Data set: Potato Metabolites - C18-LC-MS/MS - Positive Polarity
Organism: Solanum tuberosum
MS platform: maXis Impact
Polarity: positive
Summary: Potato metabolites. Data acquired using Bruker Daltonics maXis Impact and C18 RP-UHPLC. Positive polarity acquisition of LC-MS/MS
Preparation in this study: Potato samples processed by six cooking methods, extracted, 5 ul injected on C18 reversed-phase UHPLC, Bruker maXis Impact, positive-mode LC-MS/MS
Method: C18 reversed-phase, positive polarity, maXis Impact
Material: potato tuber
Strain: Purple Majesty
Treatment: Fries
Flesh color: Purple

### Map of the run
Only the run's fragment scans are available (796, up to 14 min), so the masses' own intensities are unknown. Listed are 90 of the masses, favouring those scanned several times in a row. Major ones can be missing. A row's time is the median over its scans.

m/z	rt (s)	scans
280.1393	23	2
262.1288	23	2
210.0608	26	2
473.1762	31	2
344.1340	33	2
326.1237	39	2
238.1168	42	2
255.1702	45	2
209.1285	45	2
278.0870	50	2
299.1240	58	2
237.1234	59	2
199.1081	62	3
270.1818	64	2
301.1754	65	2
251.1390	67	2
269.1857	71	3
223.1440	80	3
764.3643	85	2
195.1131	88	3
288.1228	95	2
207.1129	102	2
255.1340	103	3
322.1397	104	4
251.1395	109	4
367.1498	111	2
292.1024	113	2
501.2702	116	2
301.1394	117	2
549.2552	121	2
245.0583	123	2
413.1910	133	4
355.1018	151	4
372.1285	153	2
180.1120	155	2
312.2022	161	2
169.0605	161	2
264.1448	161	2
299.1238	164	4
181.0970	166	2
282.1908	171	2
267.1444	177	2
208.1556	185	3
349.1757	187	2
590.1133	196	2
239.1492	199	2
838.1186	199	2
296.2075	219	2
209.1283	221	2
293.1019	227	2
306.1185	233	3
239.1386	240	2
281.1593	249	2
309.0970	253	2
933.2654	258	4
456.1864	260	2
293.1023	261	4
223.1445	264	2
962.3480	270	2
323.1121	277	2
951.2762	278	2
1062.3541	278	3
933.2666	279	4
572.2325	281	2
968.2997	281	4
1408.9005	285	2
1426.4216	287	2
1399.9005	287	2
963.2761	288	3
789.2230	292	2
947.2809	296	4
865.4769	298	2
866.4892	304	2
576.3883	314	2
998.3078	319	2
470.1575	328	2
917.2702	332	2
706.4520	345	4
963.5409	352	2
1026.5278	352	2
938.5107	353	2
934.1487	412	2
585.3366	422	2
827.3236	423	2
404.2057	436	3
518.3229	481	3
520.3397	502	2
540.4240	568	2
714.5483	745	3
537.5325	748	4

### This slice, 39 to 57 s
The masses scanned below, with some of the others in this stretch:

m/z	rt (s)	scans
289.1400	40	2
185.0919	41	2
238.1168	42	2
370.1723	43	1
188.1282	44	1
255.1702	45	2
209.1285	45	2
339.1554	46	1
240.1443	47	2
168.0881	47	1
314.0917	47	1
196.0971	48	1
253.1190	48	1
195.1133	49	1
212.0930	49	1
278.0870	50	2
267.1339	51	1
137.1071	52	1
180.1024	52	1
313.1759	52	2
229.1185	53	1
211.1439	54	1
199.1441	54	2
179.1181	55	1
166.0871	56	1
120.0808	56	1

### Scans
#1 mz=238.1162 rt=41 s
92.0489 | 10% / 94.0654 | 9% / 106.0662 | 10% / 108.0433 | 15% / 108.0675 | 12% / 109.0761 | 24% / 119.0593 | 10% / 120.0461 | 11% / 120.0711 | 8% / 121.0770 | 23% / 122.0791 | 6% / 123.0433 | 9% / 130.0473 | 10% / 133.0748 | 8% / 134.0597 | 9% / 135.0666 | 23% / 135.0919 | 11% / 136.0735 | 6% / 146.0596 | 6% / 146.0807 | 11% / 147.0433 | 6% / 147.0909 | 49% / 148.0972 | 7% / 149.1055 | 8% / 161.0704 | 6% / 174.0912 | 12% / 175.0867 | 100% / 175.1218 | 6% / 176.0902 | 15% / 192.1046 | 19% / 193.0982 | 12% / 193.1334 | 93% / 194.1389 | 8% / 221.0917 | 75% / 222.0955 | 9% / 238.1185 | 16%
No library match. No confident formula. By mass alone: 147.0909 C9H11N2+, 146.0807 C6H12NO3+, 119.0593 C7H7N2+, 109.0761 C6H9N2+, 94.0654 C6H8N+, 92.0489 C6H6N+.

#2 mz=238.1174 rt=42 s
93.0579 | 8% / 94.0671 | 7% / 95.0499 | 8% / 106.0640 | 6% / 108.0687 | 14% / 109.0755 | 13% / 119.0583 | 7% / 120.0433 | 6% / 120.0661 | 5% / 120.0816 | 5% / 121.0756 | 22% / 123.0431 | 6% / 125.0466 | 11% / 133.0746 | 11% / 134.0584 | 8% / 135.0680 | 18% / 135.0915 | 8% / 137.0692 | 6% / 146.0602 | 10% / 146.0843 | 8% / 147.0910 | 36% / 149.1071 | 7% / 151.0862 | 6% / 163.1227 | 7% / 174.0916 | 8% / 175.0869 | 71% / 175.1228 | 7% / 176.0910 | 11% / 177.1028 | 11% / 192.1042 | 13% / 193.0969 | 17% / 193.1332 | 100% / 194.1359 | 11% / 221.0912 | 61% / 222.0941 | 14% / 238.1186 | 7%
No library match. No confident formula. Mass differences fit NH3 to 221.0912, C5H7NO3 to 109.0755. By mass alone: 163.1227 C10H15N2+, 151.0862 C8H11N2O+, 149.1071 C9H13N2+, 147.0910 C9H11N2+, 135.0915 C8H11N2+, 121.0756 C7H9N2+, 109.0755 C6H9N2+.

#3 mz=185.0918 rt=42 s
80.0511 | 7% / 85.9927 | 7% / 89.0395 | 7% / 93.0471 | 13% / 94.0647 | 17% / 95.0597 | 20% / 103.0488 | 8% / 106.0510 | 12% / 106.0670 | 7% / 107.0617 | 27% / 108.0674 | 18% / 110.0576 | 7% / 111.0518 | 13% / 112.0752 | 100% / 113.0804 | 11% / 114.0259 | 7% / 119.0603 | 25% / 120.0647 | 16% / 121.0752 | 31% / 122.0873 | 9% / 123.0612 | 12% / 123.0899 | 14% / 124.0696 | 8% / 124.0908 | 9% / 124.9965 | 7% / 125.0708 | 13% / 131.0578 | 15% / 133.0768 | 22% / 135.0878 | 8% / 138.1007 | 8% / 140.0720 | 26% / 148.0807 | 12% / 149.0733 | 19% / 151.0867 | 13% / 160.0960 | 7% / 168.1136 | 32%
C8H13N2O3+; most likely C8H12N2O3 as [M+H]+. No structure assigned. Confidence 0.81.
Peak formulas, by exact mass:
  94.0647 C6H8N+ (loss of C2H5NO3)
  95.0597 C5H7N2+ (loss of C3H6O3)
  108.0674 C6H8N2+•
  112.0752 C6H10NO+ (loss of C2H3NO2)
  119.0603 C7H7N2+
  120.0647 C4H10NO3+ (loss of C4H3N)
  121.0752 C7H9N2+ (loss of CH2O2 + H2O)
  125.0708 C6H9N2O+ (loss of C2H4O2)
Possible structures for C8H12N2O3 [M+H]+ (probability):
  3-[3-(hydroxymethyl)pyrazin-2-yl]propane-1,2-diol, OCc1nccnc1CC(O)CO, p=14%
  S,R,R-cyclo(Ala, OHPro), CC1N=C(O)C2CC(O)CN2C1=O, p=6%
  O=C(O)c1cnc(CCCCO)[nH]1 (in silico), p=3%
  something else, p=77%

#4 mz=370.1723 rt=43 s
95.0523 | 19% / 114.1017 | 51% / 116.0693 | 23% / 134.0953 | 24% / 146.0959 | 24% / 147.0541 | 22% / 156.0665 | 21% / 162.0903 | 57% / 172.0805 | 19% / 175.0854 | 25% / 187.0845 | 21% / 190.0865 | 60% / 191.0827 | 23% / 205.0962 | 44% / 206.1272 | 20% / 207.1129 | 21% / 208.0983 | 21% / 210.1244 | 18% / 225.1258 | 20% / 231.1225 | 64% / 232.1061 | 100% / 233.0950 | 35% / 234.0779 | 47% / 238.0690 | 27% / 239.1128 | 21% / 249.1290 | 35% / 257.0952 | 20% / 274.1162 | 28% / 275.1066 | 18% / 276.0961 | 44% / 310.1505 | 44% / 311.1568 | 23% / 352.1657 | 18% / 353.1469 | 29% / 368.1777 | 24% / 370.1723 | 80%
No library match. No confident formula. Mass differences fit C2H4O2 to 310.1505. By mass alone: 146.0959 C10H12N+, 114.1017 C5H12N3+.

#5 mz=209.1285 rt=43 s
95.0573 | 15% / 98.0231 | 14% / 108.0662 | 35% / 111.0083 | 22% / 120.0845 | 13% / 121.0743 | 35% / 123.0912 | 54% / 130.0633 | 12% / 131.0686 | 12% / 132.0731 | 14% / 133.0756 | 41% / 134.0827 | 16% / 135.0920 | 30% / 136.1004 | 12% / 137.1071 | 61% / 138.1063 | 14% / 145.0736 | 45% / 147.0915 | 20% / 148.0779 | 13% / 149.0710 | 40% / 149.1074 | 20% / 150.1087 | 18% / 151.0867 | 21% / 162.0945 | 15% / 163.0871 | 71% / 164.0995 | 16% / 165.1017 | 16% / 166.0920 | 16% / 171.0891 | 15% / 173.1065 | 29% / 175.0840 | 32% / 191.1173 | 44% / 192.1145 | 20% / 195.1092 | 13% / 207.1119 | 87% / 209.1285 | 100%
Composition C11H17N2O2+; not identified further.

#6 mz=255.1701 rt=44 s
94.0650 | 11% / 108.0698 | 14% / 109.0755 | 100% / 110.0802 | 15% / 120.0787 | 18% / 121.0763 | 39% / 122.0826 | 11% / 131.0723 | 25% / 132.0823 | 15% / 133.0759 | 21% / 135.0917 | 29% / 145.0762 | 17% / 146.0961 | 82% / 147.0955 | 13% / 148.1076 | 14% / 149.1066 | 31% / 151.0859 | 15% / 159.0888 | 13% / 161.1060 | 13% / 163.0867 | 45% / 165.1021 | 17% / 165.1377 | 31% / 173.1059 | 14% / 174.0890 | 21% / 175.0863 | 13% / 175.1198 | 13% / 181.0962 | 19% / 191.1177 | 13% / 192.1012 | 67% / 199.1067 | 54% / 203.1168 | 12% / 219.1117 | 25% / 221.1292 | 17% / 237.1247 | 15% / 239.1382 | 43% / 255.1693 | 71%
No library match. Formula candidates: C13H23N2O3+, score 0.52. Top candidate: [M+H]+ of C13H22N2O3. If C13H23N2O3+: assigned product ions: 239.1382 C12H19N2O3+, 203.1168 C12H15N2O+, 199.1067 C9H15N2O3+, 192.1012 C11H14NO2+, 191.1177 C11H15N2O+, 181.0962 C9H13N2O2+, 175.0863 C10H11N2O+, 165.1377 C10H17N2+, 165.1021 C9H13N2O+, 161.1060 C10H13N2+, 151.0859 C8H11N2O+, 149.1066 C9H13N2+, 146.0961 C10H12N+, 135.0917 C8H11N2+, 133.0759 C8H9N2+, 121.0763 C7H9N2+, 109.0755 C6H9N2+, 94.0650 C6H8N+. Mass differences fit C4H8 to 199.1067.

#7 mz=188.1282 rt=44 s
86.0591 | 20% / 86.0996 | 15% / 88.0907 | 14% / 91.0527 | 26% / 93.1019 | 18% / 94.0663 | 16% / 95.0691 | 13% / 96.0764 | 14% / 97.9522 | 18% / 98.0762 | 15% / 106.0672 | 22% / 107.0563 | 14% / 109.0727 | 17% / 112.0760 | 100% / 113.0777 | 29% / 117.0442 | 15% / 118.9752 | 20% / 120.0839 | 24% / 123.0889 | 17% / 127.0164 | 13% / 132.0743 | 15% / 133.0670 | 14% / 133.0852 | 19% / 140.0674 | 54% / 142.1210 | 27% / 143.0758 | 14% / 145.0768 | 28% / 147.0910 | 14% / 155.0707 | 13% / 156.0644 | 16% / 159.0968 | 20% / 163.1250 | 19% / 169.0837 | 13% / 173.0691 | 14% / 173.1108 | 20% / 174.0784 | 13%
Composition C9H18NO3+; not identified further. Much of the strong signal is not assigned to this ion.

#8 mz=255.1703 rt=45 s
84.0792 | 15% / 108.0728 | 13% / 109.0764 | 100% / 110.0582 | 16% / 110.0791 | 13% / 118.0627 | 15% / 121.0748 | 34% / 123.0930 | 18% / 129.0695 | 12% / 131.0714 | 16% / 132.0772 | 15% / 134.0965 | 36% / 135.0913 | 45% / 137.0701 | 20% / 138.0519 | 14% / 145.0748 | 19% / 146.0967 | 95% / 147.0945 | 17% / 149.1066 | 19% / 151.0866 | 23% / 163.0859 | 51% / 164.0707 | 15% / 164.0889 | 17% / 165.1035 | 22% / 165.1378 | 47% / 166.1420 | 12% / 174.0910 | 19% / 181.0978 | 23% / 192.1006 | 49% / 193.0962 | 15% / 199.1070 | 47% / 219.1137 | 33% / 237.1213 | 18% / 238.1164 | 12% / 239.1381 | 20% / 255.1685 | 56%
Tentative composition C13H23N2O3+. This spectrum alone may not be enough to confirm it. Confidence 0.63.
Peak formulas, by exact mass:
  109.0764 C6H9N2+
  121.0748 C7H9N2+
  129.0695 C10H9+
  134.0965 C9H12N+
  135.0913 C8H11N2+
  137.0701 C7H9N2O+
  146.0967 C10H12N+
  149.1066 C9H13N2+
  151.0866 C8H11N2O+
  165.1378 C10H17N2+ (loss of C3H6O3)
  174.0910 C11H12NO+
  192.1006 C11H14NO2+
  193.0962 C10H13N2O2+
  199.1070 C9H15N2O3+ (loss of C4H8)
  239.1381 C12H19N2O3+ (loss of CH4)
  255.1685 precursor

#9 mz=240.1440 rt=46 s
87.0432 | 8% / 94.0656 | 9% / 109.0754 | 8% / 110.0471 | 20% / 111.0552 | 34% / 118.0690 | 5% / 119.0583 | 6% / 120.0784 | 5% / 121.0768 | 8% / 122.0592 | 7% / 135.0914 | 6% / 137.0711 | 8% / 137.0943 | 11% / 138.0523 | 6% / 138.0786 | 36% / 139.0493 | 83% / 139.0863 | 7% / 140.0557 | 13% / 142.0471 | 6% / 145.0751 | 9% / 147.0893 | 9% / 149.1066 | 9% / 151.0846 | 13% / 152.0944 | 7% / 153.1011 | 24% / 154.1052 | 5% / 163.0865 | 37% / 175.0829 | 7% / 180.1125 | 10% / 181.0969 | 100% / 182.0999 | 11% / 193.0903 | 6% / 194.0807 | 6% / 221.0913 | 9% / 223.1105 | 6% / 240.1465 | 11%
Tentative composition C10H18N5O2+. This spectrum alone may not be enough to confirm it. Confidence 0.55.
Peak formulas, by exact mass:
  87.0432 C4H7O2+
  94.0656 C6H8N+
  109.0754 C6H9N2+
  110.0471 C5H6N2O+•
  111.0552 C5H7N2O+
  122.0592 C7H8NO+
  135.0914 C8H11N2+
  137.0711 C7H9N2O+
  137.0943 C7H11N3+•
  138.0786 C7H10N2O+•
  139.0493 C6H7N2O2+
  139.0863 C7H11N2O+
  145.0751 C9H9N2+
  149.1066 C9H13N2+ (loss of CH5N3O2)
  151.0846 C6H9N5+•
  153.1011 C8H13N2O+ (loss of C2H5N3O)
  163.0865 C9H11N2O+ (loss of CH7N3O)
  180.1125 C9H14N3O+ (loss of CH4N2O)
  181.0969 C9H13N2O2+ (loss of CH5N3)
  240.1465 precursor

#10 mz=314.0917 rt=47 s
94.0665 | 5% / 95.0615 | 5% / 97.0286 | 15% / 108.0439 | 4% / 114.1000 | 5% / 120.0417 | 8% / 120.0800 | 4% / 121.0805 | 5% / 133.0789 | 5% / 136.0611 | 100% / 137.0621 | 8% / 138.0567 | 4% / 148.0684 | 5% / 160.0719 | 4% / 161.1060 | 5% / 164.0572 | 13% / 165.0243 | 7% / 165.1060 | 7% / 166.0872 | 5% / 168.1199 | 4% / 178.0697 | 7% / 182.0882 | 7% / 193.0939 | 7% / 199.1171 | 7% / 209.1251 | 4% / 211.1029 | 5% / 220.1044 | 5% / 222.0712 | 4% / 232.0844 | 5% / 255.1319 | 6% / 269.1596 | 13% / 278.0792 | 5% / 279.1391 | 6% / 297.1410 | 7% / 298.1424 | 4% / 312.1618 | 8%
[M+H]+ of C11H15N5O4S; a weak lead is 5'-Deoxy-5'-(methylsulfinyl)adenosine, C[S+]([O-])CC1OC(n2cnc3c(N)ncnc32)C(O)C1O or something close to it. Confidence 0.58.
Peak formulas, by exact mass:
  97.0286 C5H5O2+
  108.0439 C6H6NO+
  120.0800 C8H10N+
  133.0789 C5H13N2S+
  160.0719 C5H10N3O3+
  161.1060 C10H13N2+
  164.0572 C6H6N5O+
Possible structures for C11H15N5O4S [M+H]+ (probability):
  5'-Deoxy-5'-(methylsulfinyl)adenosine, C[S+]([O-])CC1OC(n2cnc3c(N)ncnc32)C(O)C1O, p=14%
  Nc1ncnc2c1ncn2C1OC(COCS)C(O)C1O, p=8%
  CSC1(n2cnc3c(N)ncnc32)OC(CO)C(O)C1O, p=4%
  COC1C(COS)OC(n2cnc3c(N)ncnc32)C1O, p=3%
  COC1C(OS)C(CO)OC1n1cnc2c(N)ncnc21, p=3%
  something else, p=68%

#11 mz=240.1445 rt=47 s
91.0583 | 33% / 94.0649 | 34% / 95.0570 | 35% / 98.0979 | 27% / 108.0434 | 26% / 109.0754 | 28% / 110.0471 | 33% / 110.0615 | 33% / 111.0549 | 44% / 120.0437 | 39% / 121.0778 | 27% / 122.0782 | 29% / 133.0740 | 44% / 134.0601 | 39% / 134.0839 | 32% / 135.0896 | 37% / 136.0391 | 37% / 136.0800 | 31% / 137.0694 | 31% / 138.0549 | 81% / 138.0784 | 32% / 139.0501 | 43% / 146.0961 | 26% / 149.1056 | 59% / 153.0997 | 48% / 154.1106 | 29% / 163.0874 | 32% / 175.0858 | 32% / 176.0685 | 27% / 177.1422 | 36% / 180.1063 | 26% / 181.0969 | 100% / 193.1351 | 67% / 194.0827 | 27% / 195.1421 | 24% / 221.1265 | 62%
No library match. No confident formula. By mass alone: 139.0501 C6H7N2O2+, 111.0549 C5H7N2O+, 109.0754 C6H9N2+.

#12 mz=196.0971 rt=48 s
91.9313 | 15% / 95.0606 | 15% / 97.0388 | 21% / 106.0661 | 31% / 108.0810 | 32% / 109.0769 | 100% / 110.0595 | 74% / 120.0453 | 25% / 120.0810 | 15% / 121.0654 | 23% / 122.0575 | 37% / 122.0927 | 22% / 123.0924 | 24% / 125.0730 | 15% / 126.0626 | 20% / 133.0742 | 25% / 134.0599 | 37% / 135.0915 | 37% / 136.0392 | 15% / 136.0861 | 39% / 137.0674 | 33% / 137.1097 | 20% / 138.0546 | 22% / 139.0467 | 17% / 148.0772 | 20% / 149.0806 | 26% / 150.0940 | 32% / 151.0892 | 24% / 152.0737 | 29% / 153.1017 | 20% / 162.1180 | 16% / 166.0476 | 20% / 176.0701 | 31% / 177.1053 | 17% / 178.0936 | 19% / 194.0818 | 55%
C10H14NO3+; most likely C10H13NO3 as [M+H]+. No structure assigned. Much of the strong signal is not assigned to this ion.

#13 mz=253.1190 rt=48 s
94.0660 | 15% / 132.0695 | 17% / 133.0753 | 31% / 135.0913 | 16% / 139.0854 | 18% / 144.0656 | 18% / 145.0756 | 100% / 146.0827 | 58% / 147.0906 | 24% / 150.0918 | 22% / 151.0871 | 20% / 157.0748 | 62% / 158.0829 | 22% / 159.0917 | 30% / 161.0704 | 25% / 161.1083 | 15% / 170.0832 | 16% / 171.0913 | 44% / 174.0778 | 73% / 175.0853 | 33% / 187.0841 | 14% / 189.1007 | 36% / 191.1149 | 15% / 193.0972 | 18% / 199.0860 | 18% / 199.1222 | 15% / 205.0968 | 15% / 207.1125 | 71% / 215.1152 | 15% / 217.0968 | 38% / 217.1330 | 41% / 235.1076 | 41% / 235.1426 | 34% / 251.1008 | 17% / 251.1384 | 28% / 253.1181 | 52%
Tentative composition C12H17N2O4+. A better scan would help confirm this. Confidence 0.68.
Peak formulas, by exact mass:
  133.0753 C8H9N2+
  135.0913 C8H11N2+
  139.0854 C7H11N2O+
  144.0656 C6H10NO3+
  145.0756 C9H9N2+
  146.0827 C9H10N2+•
  147.0906 C9H11N2+
  150.0918 C9H12NO+
  151.0871 C8H11N2O+
  157.0748 C10H9N2+
  158.0829 C10H10N2+•
  159.0917 C10H11N2+ (loss of C2H6O4)
  161.0704 C9H9N2O+ (loss of C3H8O3)
  170.0832 C11H10N2+•
  171.0913 C11H11N2+
  174.0778 C10H10N2O+•
  175.0853 C10H11N2O+ (loss of C2H6O3)
  193.0972 C10H13N2O2+ (loss of C2H4O2)
  199.0860 C12H11N2O+ (loss of 3 H2O)
  205.0968 C11H13N2O2+ (loss of CH4O2)
  207.1125 C11H15N2O2+ (loss of CH2O2)
  217.0968 C12H13N2O2+ (loss of 2 H2O)
  235.1076 C12H15N2O3+ (loss of H2O)
  253.1181 precursor

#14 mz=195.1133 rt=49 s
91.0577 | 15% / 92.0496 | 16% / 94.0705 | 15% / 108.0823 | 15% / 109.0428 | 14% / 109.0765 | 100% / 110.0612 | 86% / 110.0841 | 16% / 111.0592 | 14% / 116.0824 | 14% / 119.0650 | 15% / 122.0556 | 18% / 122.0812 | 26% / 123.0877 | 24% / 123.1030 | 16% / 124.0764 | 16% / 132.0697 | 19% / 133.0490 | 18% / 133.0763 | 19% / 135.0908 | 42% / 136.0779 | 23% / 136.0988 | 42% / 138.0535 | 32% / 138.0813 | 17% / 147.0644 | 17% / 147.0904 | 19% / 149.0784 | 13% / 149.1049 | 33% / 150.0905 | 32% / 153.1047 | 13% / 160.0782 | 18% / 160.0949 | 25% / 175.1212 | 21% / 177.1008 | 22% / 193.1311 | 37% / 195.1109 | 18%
Tentative composition C10H15N2O2+.

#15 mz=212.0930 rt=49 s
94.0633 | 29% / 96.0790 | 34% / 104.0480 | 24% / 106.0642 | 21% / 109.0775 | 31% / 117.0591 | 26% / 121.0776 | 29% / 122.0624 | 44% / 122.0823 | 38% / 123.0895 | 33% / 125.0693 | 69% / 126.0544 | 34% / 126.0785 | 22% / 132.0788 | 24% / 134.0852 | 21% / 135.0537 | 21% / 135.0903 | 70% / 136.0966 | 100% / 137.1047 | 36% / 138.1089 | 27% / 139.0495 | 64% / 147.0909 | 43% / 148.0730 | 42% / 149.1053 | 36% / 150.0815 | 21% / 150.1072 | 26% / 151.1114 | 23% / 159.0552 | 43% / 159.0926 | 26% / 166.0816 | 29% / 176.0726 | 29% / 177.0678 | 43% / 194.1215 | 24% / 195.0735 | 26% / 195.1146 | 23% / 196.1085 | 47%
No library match. No confident formula. Mass differences fit 2 H2O to 176.0726. By mass alone: 147.0909 C9H11N2+, 136.0966 C5H14NO3+, 106.0642 C7H8N+.

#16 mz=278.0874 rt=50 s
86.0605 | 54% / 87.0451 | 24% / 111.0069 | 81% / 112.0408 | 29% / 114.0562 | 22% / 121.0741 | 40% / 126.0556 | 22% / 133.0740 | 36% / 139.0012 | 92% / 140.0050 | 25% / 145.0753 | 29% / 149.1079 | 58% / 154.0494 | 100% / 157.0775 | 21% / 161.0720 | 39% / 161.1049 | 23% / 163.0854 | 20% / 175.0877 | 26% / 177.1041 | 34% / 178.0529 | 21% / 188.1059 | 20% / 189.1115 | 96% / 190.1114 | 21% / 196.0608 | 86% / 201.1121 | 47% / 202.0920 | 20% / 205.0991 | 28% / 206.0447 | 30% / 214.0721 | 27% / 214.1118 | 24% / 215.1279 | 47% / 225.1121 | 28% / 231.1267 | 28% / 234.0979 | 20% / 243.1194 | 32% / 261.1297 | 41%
C10H16NO8+; most likely C10H15NO8 as [M+H]+. No structure assigned.

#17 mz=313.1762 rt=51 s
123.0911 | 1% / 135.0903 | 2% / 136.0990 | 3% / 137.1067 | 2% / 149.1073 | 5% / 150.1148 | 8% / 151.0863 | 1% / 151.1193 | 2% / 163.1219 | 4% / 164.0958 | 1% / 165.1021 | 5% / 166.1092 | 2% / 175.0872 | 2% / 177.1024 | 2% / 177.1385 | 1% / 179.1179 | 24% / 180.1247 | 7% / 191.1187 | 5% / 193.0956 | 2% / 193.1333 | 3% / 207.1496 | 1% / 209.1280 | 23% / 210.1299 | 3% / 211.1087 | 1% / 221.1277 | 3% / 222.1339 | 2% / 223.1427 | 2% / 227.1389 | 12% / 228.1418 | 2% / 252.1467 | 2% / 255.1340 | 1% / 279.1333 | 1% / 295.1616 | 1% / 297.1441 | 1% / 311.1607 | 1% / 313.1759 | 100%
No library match. Formula candidates: C15H25N2O5+, score 0.14. By mass alone: 165.1021 C9H13N2O+, 163.1219 C10H15N2+, 151.0863 C8H11N2O+, 149.1073 C9H13N2+, 137.1067 C8H13N2+, 123.0911 C7H11N2+.

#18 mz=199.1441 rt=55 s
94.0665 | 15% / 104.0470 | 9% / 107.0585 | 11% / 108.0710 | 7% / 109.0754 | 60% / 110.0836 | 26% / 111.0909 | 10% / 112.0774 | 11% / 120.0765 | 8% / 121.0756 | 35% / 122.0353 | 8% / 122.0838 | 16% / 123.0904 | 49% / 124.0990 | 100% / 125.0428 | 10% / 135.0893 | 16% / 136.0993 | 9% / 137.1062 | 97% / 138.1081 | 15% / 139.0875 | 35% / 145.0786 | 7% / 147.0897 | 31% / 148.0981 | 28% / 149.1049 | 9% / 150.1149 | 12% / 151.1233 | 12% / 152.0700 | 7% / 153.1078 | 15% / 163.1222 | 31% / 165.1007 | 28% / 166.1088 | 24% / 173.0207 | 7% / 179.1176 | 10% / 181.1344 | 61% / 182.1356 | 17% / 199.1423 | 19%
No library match. No confident formula. Mass differences fit H2O to 181.1344, 2 H2O to 163.1222. By mass alone: 151.1233 C9H15N2+, 137.1062 C8H13N2+, 111.0909 C6H11N2+, 109.0754 C6H9N2+.

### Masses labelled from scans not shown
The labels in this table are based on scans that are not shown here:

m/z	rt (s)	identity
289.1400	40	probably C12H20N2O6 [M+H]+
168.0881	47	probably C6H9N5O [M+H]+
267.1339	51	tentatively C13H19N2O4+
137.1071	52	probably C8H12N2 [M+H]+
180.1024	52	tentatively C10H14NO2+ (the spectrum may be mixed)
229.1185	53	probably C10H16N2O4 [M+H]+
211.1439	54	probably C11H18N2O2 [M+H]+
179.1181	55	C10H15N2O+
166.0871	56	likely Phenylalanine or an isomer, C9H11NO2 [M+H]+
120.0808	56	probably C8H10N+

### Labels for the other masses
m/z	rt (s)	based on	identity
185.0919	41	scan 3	probably C8H12N2O3 [M+H]+
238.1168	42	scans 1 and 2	unassigned
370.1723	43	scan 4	unassigned
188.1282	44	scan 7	probably C9H18NO3+ (the spectrum may be mixed)
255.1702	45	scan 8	tentatively C13H23N2O3+
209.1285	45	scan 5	probably C11H17N2O2+
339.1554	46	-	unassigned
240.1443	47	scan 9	tentatively C10H18N5O2+
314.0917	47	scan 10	tentatively 5'-Deoxy-5'-(methylsulfinyl)adenosine or an isomer, C11H15N5O4S [M+H]+
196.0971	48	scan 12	probably C10H13NO3 [M+H]+ (the spectrum may be mixed)
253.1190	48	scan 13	tentatively C12H17N2O4+
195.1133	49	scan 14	tentatively C10H15N2O2+
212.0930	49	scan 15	unassigned
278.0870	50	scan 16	probably C10H15NO8 [M+H]+
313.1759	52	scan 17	unassigned
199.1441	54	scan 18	unassigned